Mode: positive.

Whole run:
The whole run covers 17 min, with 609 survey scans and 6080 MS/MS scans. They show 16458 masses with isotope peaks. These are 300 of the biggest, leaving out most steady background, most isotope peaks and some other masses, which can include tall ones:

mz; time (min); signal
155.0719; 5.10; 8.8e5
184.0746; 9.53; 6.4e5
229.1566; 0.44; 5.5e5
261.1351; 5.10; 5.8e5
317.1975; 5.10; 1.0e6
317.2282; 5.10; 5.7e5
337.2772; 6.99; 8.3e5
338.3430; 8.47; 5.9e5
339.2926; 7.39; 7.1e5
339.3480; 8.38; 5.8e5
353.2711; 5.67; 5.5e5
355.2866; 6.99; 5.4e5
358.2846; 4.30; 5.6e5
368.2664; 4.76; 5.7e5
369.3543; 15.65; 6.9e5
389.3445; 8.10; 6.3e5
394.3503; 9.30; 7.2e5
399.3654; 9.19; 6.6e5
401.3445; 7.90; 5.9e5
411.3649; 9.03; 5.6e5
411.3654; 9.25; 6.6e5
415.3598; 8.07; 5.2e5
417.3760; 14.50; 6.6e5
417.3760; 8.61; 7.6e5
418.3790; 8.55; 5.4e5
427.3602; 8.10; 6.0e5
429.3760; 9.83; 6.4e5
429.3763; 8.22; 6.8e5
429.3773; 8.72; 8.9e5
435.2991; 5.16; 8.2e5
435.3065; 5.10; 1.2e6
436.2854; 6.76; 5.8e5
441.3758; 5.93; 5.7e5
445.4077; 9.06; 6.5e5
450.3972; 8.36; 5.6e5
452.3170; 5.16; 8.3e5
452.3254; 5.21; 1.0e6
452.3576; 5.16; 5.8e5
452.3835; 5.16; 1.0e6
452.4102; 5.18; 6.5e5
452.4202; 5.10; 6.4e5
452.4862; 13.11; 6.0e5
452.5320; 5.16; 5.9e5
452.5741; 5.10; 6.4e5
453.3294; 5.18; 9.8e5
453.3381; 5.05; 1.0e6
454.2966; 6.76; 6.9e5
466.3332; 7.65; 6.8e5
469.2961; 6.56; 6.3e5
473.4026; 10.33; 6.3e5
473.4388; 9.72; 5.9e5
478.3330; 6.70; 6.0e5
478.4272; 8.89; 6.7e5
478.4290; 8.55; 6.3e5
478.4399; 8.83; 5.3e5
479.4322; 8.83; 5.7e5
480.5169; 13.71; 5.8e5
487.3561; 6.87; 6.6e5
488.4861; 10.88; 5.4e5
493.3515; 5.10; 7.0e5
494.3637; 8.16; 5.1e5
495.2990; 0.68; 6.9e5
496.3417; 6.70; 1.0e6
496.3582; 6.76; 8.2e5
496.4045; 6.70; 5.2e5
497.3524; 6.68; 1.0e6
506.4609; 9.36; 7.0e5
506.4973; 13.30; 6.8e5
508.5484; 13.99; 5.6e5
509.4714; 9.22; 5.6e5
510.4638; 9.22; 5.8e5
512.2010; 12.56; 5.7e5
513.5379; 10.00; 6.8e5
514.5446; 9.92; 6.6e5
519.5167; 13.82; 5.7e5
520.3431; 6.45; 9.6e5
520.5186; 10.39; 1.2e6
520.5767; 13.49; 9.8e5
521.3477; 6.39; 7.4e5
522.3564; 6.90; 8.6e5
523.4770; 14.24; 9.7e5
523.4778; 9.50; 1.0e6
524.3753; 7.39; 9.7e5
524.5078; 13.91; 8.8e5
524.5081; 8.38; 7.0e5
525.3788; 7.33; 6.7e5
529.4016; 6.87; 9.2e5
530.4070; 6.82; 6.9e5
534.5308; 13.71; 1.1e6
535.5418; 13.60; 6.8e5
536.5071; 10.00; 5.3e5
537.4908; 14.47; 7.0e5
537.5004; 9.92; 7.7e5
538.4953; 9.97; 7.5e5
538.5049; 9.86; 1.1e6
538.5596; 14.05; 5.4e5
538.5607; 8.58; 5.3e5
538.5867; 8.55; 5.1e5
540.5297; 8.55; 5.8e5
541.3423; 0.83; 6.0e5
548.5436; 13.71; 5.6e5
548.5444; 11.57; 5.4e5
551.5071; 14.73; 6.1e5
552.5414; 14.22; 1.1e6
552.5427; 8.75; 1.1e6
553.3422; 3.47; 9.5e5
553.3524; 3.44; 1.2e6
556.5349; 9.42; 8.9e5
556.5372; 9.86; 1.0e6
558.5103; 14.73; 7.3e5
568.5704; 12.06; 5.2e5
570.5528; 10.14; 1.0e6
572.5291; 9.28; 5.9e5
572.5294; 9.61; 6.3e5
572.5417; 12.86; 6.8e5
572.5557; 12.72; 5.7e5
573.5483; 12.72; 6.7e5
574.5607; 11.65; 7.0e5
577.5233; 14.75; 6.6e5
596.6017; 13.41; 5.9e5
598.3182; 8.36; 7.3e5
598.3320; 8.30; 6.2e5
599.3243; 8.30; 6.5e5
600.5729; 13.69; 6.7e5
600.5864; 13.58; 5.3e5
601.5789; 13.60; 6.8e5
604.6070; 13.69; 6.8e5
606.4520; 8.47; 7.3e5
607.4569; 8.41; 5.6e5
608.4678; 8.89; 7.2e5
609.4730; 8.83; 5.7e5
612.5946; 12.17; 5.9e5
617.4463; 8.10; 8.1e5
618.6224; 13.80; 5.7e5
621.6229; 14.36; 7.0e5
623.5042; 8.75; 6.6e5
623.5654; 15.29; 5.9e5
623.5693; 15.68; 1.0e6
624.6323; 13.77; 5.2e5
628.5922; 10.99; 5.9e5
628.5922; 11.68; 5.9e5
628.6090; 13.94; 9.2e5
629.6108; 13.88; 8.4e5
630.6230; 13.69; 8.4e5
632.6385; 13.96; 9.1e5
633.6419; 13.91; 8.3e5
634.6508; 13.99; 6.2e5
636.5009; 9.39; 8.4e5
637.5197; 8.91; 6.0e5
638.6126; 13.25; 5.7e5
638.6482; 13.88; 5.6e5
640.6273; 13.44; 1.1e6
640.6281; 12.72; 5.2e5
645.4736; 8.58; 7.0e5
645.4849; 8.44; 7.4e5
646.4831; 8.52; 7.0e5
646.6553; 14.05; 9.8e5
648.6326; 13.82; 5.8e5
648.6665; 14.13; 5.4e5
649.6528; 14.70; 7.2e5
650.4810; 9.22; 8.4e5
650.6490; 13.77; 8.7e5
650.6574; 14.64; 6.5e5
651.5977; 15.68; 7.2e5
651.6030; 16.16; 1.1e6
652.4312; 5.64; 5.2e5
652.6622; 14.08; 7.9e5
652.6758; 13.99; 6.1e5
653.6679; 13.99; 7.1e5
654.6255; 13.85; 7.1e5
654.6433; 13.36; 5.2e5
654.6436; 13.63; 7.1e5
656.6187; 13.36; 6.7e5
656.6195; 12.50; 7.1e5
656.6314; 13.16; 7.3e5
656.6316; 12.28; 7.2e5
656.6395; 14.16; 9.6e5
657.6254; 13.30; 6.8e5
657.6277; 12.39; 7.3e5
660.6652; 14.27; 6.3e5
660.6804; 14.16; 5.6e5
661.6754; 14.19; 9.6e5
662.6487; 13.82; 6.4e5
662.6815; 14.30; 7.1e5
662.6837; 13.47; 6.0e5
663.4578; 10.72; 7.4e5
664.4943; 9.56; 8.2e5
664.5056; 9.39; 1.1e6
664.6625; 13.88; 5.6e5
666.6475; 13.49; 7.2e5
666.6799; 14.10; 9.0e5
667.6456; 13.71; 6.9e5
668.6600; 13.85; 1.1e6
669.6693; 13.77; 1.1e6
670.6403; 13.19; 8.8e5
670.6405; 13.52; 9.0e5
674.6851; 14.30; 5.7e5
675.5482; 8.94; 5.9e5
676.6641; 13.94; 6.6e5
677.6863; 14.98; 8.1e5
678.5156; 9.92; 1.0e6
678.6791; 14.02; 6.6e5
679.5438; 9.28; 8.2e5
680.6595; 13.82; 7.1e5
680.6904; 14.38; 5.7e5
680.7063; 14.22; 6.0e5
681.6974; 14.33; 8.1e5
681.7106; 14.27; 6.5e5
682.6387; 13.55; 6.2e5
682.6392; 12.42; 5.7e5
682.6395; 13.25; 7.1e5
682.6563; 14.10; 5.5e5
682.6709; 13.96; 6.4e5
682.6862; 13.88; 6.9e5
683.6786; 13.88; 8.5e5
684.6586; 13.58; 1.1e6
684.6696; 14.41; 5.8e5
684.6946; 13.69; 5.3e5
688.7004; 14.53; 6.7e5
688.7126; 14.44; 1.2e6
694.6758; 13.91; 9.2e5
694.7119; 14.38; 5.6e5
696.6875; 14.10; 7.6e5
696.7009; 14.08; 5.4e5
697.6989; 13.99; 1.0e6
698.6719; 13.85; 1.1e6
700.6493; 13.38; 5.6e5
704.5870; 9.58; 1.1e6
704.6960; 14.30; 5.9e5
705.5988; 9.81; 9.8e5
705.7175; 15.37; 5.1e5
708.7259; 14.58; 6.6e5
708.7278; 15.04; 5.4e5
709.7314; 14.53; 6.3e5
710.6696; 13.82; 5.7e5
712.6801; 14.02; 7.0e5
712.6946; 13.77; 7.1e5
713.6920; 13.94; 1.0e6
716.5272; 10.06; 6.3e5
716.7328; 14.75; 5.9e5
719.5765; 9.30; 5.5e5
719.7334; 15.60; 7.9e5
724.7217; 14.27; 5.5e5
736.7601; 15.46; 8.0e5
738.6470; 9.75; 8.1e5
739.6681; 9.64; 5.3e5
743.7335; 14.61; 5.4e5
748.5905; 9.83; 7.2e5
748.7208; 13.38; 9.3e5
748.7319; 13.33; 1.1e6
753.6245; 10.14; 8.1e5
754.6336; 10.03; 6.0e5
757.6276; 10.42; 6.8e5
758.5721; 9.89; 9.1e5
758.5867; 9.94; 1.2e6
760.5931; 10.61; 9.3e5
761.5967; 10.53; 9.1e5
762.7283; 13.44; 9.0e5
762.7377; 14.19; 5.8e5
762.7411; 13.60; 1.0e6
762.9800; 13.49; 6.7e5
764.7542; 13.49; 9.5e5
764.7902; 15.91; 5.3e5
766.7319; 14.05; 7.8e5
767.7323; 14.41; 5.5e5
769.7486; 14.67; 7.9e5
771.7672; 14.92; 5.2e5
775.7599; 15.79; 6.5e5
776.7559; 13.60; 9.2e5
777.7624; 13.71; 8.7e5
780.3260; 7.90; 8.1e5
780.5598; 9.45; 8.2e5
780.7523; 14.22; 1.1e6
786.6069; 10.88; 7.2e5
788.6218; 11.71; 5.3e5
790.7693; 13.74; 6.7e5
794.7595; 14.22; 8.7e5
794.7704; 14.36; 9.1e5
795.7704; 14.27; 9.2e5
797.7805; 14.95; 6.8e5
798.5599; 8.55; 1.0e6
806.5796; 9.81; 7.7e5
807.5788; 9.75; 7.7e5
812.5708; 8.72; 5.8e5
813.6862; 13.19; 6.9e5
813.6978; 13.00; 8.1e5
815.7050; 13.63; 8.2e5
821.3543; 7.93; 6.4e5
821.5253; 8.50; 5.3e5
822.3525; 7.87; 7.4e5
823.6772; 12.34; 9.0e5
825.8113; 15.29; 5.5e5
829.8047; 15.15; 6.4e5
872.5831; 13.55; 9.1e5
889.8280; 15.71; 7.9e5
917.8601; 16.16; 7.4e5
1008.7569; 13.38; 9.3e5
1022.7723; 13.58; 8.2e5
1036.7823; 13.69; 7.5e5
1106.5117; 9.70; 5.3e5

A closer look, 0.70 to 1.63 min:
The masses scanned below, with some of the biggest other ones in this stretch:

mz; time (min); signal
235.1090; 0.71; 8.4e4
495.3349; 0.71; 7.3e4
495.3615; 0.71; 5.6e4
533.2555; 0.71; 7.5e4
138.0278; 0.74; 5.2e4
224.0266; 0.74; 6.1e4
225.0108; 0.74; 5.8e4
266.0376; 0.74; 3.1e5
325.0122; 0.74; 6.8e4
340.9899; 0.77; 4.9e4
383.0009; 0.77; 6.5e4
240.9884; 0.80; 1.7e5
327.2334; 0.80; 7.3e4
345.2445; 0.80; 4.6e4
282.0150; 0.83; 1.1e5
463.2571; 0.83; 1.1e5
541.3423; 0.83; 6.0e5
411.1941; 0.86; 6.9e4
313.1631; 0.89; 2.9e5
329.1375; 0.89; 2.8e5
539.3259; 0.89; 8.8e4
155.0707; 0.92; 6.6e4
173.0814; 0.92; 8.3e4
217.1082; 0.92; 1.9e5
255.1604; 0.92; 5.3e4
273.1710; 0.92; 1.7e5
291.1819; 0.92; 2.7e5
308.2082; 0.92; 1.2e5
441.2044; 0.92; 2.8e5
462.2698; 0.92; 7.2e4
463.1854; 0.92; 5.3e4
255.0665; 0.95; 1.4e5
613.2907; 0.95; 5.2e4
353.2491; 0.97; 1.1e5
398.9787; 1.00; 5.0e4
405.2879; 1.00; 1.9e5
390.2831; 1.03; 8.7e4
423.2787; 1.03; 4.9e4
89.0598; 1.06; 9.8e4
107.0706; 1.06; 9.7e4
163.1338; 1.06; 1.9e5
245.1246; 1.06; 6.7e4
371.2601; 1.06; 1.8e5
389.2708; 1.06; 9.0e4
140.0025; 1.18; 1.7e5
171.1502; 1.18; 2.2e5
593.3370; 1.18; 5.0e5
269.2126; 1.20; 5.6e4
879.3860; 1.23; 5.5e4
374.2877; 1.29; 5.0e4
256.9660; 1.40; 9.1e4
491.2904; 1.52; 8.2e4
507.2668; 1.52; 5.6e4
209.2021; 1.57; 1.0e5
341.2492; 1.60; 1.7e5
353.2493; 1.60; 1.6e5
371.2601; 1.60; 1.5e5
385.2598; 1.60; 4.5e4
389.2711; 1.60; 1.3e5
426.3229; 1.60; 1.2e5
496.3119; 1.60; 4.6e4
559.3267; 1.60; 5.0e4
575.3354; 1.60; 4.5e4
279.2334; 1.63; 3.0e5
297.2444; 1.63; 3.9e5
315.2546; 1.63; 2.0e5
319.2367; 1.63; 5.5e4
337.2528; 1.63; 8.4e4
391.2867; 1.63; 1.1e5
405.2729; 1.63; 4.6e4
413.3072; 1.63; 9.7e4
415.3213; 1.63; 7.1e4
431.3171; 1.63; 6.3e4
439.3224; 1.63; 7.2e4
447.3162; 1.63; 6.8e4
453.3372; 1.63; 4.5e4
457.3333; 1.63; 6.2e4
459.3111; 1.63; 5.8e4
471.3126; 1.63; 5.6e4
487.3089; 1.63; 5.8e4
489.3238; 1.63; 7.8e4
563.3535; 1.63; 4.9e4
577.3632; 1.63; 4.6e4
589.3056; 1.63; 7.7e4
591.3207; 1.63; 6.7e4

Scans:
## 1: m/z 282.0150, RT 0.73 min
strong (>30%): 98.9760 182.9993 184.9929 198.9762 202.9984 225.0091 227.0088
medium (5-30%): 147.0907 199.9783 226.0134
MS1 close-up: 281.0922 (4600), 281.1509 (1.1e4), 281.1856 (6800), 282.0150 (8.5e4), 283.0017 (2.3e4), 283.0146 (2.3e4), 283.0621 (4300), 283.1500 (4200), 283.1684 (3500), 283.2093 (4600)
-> Formula: undetermined. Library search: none.

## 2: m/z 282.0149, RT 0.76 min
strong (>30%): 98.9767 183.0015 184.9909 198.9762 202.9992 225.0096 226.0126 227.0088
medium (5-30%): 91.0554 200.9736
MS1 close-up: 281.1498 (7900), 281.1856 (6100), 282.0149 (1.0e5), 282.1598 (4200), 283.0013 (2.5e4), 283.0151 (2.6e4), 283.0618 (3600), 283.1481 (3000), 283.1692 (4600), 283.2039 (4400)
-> Formula: undetermined. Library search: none.

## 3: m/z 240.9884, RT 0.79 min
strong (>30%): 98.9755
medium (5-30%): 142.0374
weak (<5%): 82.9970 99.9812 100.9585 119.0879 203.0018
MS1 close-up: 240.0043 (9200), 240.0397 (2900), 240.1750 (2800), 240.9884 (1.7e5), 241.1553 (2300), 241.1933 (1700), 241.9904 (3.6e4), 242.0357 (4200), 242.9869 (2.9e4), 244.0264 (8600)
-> Reads as inorganic or metal-containing ion.

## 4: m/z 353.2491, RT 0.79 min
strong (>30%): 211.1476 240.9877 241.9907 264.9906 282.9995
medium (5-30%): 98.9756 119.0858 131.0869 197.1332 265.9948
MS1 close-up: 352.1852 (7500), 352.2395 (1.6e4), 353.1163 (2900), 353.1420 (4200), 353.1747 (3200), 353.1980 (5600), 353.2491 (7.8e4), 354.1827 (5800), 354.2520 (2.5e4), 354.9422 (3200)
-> Ion formula C24H33O2+; adduct and structure open. Another ion of the same compound would help confirm this. Much of the strong signal is not assigned to this ion.

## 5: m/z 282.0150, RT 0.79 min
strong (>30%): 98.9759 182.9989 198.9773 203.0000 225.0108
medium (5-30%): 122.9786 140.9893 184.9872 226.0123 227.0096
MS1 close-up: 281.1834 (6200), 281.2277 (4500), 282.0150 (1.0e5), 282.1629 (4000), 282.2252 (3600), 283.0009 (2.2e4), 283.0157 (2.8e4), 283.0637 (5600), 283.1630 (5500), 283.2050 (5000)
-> Formula: undetermined. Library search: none.

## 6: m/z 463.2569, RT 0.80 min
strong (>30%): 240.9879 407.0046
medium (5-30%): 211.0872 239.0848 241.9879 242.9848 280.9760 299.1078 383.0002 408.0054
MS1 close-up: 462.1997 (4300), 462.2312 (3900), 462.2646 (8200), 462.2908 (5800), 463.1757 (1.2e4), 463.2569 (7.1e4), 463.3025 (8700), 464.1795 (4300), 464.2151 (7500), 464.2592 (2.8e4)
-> Formula: undetermined. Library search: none.

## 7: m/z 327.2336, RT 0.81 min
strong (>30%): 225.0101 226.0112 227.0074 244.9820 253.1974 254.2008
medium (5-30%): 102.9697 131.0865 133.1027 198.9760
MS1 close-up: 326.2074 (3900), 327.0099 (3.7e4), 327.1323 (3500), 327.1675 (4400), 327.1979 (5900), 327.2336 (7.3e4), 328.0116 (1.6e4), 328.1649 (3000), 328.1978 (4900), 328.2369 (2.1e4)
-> Small ions: 133.1027 C10H13+, 131.0865 C10H11+. Formula: undetermined. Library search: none.

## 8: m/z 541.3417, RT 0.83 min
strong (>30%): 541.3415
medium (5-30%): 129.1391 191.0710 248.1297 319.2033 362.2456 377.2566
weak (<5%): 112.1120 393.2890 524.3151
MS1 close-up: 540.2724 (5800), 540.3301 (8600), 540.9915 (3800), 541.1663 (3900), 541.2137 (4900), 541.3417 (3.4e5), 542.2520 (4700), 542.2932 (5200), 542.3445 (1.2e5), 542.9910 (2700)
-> Neutral losses: NH3 to 524.3151. Likely formula C30H44N4O5 ([M+H]+, ion C30H45N4O5+).

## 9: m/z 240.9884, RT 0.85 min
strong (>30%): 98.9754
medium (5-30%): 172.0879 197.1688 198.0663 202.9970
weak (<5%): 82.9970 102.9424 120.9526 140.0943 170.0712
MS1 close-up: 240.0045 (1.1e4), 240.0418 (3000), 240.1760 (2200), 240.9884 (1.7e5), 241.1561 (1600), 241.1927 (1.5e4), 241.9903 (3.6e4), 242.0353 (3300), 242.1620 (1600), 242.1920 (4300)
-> Reads as inorganic or metal-containing ion. This scan alone may not settle the call.

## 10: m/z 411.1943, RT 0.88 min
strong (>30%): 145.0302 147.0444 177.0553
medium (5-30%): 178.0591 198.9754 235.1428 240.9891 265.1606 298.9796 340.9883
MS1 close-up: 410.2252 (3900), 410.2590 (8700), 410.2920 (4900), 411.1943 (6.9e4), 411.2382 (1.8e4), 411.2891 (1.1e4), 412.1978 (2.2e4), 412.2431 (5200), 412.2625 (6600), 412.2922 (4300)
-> Likely formula C23H26N2O5 ([M+H]+, ion C23H27N2O5+).

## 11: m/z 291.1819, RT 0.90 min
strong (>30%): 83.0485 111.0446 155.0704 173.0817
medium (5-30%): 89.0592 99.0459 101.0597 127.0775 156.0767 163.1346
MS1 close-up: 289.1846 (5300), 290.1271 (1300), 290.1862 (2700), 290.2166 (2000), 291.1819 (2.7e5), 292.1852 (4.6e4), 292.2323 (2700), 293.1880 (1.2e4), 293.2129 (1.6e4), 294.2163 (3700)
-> Likely formula C14H26O6 ([M+H]+, ion C14H27O6+).
Ranked candidates for C14H26O6 [M+H]+:
6-[2-(2-butoxyethoxy)ethoxy]-6-oxohexanoic acid, CCCCOCCOCCOC(=O)CCCCC(=O)O (0.46)
none of these (0.54)

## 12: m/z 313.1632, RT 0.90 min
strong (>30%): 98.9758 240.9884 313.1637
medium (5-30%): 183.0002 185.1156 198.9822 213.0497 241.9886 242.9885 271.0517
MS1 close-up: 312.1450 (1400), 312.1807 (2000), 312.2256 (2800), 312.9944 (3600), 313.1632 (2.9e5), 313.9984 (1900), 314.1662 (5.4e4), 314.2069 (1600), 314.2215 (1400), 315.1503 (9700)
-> Elutes with scan 11, and together they fit one molecule, C14H26O6, as [M+H]+ there and [M+Na]+ here. The ion is then C14H26NaO6+.

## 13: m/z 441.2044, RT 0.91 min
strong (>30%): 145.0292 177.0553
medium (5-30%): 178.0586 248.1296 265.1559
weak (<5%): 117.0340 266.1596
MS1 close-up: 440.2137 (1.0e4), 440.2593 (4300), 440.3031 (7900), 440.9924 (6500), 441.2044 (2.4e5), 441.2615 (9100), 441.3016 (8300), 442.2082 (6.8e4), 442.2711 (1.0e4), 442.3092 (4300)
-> [M+H]+, C24H28N2O6, COc1cc(C=CC(=O)NCCCCNC(=O)C=Cc2ccc(O)c(OC)c2)ccc1O, Diferuloyl putrescine [level 2]. Class: Benzenoids / Phenols.

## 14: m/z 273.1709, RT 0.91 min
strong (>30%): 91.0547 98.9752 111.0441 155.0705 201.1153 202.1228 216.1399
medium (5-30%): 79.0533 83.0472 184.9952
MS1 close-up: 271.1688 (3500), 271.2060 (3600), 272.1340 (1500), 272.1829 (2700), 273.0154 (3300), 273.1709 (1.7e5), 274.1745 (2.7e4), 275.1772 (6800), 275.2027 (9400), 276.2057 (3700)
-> Ion formula C14H25O5+; adduct and structure open. Another ion of the same compound would help confirm this. Much of the strong signal is not assigned to this ion.

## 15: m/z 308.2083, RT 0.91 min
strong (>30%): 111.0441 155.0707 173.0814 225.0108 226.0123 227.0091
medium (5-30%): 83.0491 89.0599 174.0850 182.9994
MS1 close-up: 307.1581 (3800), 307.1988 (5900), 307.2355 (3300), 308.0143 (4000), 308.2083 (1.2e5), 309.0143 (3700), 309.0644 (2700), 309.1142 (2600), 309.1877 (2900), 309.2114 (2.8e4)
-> Comes out with scan 11, and the two masses fit one molecule, C14H26O6, as [M+H]+ there and [M+NH4]+ here. That would make the ion C14H30NO6+.

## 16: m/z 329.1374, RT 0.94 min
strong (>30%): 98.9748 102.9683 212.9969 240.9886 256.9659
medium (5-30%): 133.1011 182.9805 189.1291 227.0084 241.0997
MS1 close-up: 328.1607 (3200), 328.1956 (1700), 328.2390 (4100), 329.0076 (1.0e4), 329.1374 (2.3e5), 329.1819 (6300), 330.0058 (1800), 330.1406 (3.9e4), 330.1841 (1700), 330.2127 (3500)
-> Elutes with scan 11, and together they fit one molecule, C14H26O6, as [M+H]+ there and [M+K]+ here. The ion is then C14H26KO6+.

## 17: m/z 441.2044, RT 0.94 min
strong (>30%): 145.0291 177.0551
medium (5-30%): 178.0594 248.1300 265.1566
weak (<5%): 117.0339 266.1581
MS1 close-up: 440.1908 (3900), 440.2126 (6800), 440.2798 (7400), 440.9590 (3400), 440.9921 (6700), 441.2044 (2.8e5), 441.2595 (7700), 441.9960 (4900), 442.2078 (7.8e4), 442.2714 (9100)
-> [M+H]+ of Diferuloyl putrescine (C24H28N2O6); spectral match. Oc1ccc(C=CC(=O)NCCCCNC(=O)C=Cc2ccc(O)c(OC)c2)cc1OC

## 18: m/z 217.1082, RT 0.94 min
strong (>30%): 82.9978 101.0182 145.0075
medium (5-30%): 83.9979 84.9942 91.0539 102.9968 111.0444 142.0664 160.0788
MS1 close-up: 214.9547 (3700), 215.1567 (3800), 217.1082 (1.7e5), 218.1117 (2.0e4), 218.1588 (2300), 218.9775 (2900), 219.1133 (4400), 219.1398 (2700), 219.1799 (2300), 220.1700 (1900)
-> Ion formula probably C10H17O5+. This spectrum alone may not be enough to confirm it. Much of the strong signal is not assigned to this ion.

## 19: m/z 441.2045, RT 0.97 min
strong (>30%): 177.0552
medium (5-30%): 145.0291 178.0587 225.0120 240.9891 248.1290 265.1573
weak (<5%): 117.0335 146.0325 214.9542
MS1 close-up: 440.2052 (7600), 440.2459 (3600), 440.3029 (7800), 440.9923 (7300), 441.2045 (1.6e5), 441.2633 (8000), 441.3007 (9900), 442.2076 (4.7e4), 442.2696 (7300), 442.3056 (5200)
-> Formula C24H28N2O6, ion [M+H]+. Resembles Diferuloyl putrescine (COc1cc(C=CC(=O)NCCCCNC(=O)C=Cc2ccc(O)c(OC)c2)ccc1O) but not peak for peak; possibly an isomer.

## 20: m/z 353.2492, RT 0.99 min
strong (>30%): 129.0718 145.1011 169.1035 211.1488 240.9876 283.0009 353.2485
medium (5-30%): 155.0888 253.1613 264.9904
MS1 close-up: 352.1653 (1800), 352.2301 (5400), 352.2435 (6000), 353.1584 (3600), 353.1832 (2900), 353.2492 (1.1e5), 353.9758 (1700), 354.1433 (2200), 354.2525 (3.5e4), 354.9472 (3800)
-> Ion formula probably C24H33O2+. Much of the strong signal is not assigned to this ion.

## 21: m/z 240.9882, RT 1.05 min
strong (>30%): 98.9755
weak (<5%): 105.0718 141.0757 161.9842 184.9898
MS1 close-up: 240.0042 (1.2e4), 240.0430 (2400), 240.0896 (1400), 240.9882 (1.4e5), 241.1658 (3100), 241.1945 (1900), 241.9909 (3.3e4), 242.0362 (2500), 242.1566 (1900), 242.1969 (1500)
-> Reads as inorganic or metal-containing ion.

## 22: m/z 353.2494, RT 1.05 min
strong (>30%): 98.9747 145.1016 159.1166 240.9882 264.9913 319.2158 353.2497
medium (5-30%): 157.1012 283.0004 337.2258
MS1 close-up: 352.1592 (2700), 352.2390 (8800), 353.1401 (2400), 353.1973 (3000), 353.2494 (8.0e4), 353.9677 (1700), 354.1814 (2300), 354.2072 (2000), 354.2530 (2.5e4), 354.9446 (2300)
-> Ion formula probably C24H33O2+. Much of the strong signal is not assigned to this ion.

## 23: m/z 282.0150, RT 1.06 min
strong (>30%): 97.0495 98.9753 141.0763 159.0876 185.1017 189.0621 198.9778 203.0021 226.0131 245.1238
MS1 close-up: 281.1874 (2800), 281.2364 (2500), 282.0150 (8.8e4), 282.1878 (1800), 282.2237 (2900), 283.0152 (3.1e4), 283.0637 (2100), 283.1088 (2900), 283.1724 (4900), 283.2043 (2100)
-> Formula: undetermined. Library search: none.

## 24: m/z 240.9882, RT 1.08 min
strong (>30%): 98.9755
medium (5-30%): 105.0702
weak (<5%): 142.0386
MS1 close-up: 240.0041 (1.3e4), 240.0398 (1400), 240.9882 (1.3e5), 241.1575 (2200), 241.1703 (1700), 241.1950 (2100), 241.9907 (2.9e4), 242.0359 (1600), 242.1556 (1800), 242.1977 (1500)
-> Reads as inorganic or metal-containing ion.

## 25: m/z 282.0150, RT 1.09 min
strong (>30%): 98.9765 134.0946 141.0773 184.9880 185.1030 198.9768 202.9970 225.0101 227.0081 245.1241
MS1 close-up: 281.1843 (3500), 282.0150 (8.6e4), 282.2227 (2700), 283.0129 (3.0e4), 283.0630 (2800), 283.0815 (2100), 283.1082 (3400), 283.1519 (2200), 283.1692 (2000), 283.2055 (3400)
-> Formula: undetermined. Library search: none.

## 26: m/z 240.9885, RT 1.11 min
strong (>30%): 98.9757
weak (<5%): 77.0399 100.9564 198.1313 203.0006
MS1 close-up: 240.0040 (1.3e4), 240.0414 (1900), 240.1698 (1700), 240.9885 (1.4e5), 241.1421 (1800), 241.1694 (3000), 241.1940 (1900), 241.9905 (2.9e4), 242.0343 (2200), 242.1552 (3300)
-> Reads as inorganic or metal-containing ion.

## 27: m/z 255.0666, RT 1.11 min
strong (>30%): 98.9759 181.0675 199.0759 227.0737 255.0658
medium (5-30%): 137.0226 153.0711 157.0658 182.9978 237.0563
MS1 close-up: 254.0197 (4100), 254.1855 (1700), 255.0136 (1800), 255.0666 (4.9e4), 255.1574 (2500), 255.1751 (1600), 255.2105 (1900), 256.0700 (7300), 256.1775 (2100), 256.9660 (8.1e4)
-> Neutral losses: H2O to 237.0563. Ion formula C15H11O4+; adduct and structure open.

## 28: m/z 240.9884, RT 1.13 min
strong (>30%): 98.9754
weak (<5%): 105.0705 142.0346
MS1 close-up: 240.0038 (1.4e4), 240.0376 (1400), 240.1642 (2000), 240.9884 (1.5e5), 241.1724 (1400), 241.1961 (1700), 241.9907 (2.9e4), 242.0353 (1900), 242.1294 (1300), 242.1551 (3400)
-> Reads as inorganic or metal-containing ion.

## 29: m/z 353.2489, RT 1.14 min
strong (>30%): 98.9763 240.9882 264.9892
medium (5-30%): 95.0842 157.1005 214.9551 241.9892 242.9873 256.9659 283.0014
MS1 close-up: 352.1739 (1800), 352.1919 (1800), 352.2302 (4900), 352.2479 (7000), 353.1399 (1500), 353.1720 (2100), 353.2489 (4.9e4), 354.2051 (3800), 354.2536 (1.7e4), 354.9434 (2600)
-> Ion formula probably C24H33O2+. Another ion of the same compound would help confirm this. Much of the strong signal is not assigned to this ion.

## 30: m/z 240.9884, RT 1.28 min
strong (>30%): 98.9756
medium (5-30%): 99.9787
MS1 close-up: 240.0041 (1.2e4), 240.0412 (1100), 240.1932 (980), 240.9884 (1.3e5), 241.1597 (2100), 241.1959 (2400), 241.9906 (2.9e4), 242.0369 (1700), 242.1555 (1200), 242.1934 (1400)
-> Reads as inorganic or metal-containing ion.

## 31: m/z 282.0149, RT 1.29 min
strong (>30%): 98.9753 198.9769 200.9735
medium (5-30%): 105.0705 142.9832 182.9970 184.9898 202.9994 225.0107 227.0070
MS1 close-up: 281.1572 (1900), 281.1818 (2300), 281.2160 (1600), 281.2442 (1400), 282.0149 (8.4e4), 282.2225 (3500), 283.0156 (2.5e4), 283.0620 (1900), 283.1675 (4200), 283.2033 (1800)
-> Formula: undetermined. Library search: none.

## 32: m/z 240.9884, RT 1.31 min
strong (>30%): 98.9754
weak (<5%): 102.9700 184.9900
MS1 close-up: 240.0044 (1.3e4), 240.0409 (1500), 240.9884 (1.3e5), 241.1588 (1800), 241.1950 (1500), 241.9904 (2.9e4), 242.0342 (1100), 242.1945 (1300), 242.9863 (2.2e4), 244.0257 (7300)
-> Reads as inorganic or metal-containing ion.

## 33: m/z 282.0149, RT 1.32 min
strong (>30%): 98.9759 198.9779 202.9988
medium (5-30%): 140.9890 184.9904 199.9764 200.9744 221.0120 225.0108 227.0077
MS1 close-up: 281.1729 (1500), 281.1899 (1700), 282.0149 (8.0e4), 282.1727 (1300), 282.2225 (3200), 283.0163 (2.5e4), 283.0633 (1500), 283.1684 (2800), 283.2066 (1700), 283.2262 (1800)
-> Formula: undetermined. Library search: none.

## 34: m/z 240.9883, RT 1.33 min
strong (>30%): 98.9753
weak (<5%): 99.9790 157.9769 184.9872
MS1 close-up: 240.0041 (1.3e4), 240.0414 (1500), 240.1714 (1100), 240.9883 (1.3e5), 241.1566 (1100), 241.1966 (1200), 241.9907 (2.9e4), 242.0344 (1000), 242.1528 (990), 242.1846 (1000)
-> Reads as inorganic or metal-containing ion.

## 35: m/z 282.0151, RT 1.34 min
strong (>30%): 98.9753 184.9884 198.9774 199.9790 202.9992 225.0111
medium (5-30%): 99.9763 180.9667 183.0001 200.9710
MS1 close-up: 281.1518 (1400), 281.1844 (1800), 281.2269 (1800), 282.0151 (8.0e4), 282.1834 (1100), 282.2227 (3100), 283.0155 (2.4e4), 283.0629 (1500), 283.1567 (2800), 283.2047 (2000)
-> Formula: undetermined. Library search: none.

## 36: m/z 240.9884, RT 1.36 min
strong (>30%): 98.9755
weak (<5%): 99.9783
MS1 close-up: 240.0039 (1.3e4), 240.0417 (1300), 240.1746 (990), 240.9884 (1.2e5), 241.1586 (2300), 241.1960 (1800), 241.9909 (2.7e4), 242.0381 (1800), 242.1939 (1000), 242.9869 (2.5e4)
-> Reads as inorganic or metal-containing ion.

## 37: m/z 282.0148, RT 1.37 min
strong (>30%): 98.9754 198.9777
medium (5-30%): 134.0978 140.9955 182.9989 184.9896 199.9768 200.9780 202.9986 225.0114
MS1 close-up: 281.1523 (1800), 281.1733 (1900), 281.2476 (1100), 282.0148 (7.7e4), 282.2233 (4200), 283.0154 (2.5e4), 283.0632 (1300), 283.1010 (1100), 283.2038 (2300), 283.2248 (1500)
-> Neutral losses: C2H8NO4P to 140.9955. Formula: undetermined. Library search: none.

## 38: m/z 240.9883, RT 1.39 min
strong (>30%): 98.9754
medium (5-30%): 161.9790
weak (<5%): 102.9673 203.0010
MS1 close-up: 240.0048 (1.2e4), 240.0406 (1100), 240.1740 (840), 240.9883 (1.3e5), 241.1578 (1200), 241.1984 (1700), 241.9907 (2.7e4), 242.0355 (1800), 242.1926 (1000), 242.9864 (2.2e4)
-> Reads as inorganic or metal-containing ion.

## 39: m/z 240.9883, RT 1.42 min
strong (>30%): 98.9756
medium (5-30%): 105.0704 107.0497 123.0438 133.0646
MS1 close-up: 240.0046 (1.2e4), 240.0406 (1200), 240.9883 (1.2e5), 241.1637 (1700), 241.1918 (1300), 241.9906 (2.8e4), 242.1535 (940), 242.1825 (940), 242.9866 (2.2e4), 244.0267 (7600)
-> Reads as inorganic or metal-containing ion.

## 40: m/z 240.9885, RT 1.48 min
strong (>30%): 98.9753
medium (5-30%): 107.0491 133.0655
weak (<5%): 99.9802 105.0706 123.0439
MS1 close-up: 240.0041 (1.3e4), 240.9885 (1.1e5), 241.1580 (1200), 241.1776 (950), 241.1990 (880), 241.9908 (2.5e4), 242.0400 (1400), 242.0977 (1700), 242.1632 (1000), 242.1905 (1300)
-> Reads as inorganic or metal-containing ion.

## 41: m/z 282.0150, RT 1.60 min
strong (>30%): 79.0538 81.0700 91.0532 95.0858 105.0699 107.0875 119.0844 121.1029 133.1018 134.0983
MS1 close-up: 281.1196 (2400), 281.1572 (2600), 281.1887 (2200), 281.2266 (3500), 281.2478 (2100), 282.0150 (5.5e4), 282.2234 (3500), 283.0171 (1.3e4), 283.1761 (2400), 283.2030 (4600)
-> Small ions: 81.0700 C6H9+, 79.0538 C6H7+. Formula: undetermined. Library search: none.

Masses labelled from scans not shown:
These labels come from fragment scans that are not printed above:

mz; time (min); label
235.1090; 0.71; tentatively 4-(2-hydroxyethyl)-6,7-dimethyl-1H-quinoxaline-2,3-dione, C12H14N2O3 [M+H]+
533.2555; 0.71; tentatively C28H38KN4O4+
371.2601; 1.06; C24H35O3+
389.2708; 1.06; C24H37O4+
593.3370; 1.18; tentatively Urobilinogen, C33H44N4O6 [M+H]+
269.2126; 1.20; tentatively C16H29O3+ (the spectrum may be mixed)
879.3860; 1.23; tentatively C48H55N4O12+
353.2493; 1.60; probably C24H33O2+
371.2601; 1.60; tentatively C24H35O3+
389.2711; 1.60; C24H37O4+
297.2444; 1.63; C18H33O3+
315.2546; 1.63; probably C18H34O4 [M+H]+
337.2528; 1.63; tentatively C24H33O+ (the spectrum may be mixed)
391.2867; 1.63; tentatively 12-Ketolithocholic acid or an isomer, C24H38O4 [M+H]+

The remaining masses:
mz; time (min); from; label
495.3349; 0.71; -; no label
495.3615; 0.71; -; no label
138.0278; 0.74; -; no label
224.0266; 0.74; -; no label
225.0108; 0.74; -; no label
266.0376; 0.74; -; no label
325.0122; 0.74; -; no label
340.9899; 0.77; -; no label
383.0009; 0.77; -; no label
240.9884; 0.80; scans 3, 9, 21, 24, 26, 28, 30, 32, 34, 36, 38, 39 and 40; probably an inorganic or metal-containing ion
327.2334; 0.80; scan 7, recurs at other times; no label (perhaps background, or a peak's tail)
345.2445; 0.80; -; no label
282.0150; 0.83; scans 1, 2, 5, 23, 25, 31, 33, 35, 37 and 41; no label
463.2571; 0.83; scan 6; no label
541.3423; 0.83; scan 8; probably C30H44N4O5 [M+H]+
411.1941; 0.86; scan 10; probably C23H26N2O5 [M+H]+
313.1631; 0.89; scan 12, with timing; probably [M+Na]+ of the molecule that gives 291.1819 (C14H26O6)
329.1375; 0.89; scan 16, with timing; probably [M+K]+ of the molecule that gives 291.1819 (C14H26O6)
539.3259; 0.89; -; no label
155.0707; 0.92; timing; probably an in-source fragment of the molecule that gives 291.1819 (C14H26O6)
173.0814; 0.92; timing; probably an in-source fragment of the molecule that gives 291.1819 (C14H26O6)
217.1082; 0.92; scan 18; tentatively C10H17O5+ (the spectrum may be mixed)
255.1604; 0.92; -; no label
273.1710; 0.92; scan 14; probably C14H25O5+ (the spectrum may be mixed)
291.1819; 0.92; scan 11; probably C14H26O6 [M+H]+
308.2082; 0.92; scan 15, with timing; probably [M+NH4]+ of the molecule that gives 291.1819 (C14H26O6)
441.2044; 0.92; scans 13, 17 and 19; putatively Diferuloyl putrescine, C24H28N2O6 [M+H]+
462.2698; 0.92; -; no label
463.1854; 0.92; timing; probably [M+Na]+ of the molecule that gives 441.2044 (putatively Diferuloyl putrescine)
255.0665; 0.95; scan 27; probably C15H11O4+
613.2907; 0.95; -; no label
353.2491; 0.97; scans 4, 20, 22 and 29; probably C24H33O2+ (the spectrum may be mixed)
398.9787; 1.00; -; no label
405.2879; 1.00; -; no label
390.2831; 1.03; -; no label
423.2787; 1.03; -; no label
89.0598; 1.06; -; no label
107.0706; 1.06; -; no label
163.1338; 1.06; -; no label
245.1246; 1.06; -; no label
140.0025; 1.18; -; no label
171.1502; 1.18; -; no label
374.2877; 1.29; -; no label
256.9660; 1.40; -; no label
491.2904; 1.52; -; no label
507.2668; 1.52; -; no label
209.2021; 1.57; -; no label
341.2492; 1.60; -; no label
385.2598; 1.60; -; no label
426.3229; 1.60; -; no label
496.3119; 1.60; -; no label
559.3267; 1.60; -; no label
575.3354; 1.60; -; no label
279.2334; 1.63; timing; probably [M+H-2H2O]+ of the molecule that gives 315.2546 (C18H34O4)
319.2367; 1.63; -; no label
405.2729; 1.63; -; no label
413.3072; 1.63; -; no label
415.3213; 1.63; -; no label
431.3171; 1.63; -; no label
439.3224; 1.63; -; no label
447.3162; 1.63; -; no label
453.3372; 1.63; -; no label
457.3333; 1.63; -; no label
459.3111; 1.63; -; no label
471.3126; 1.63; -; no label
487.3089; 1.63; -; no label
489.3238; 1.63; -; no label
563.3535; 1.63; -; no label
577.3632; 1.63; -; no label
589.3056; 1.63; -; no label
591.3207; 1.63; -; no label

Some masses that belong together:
- At 0.92 min, 2 masses probably come from one molecule, putatively Diferuloyl putrescine (C24H28N2O6): 441.2044 [M+H]+ and 463.1854 [M+Na]+.
- At 0.92 min, 6 masses probably come from one molecule, C14H26O6: 291.1819 [M+H]+, 313.1631 [M+Na]+, 308.2082 [M+NH4]+, 329.1375 [M+K]+, 155.0707 fragment and 173.0814 fragment.
- At 1.63 min, 2 masses probably come from one molecule, C18H34O4: 315.2546 [M+H]+ and 279.2334 [M+H-2H2O]+.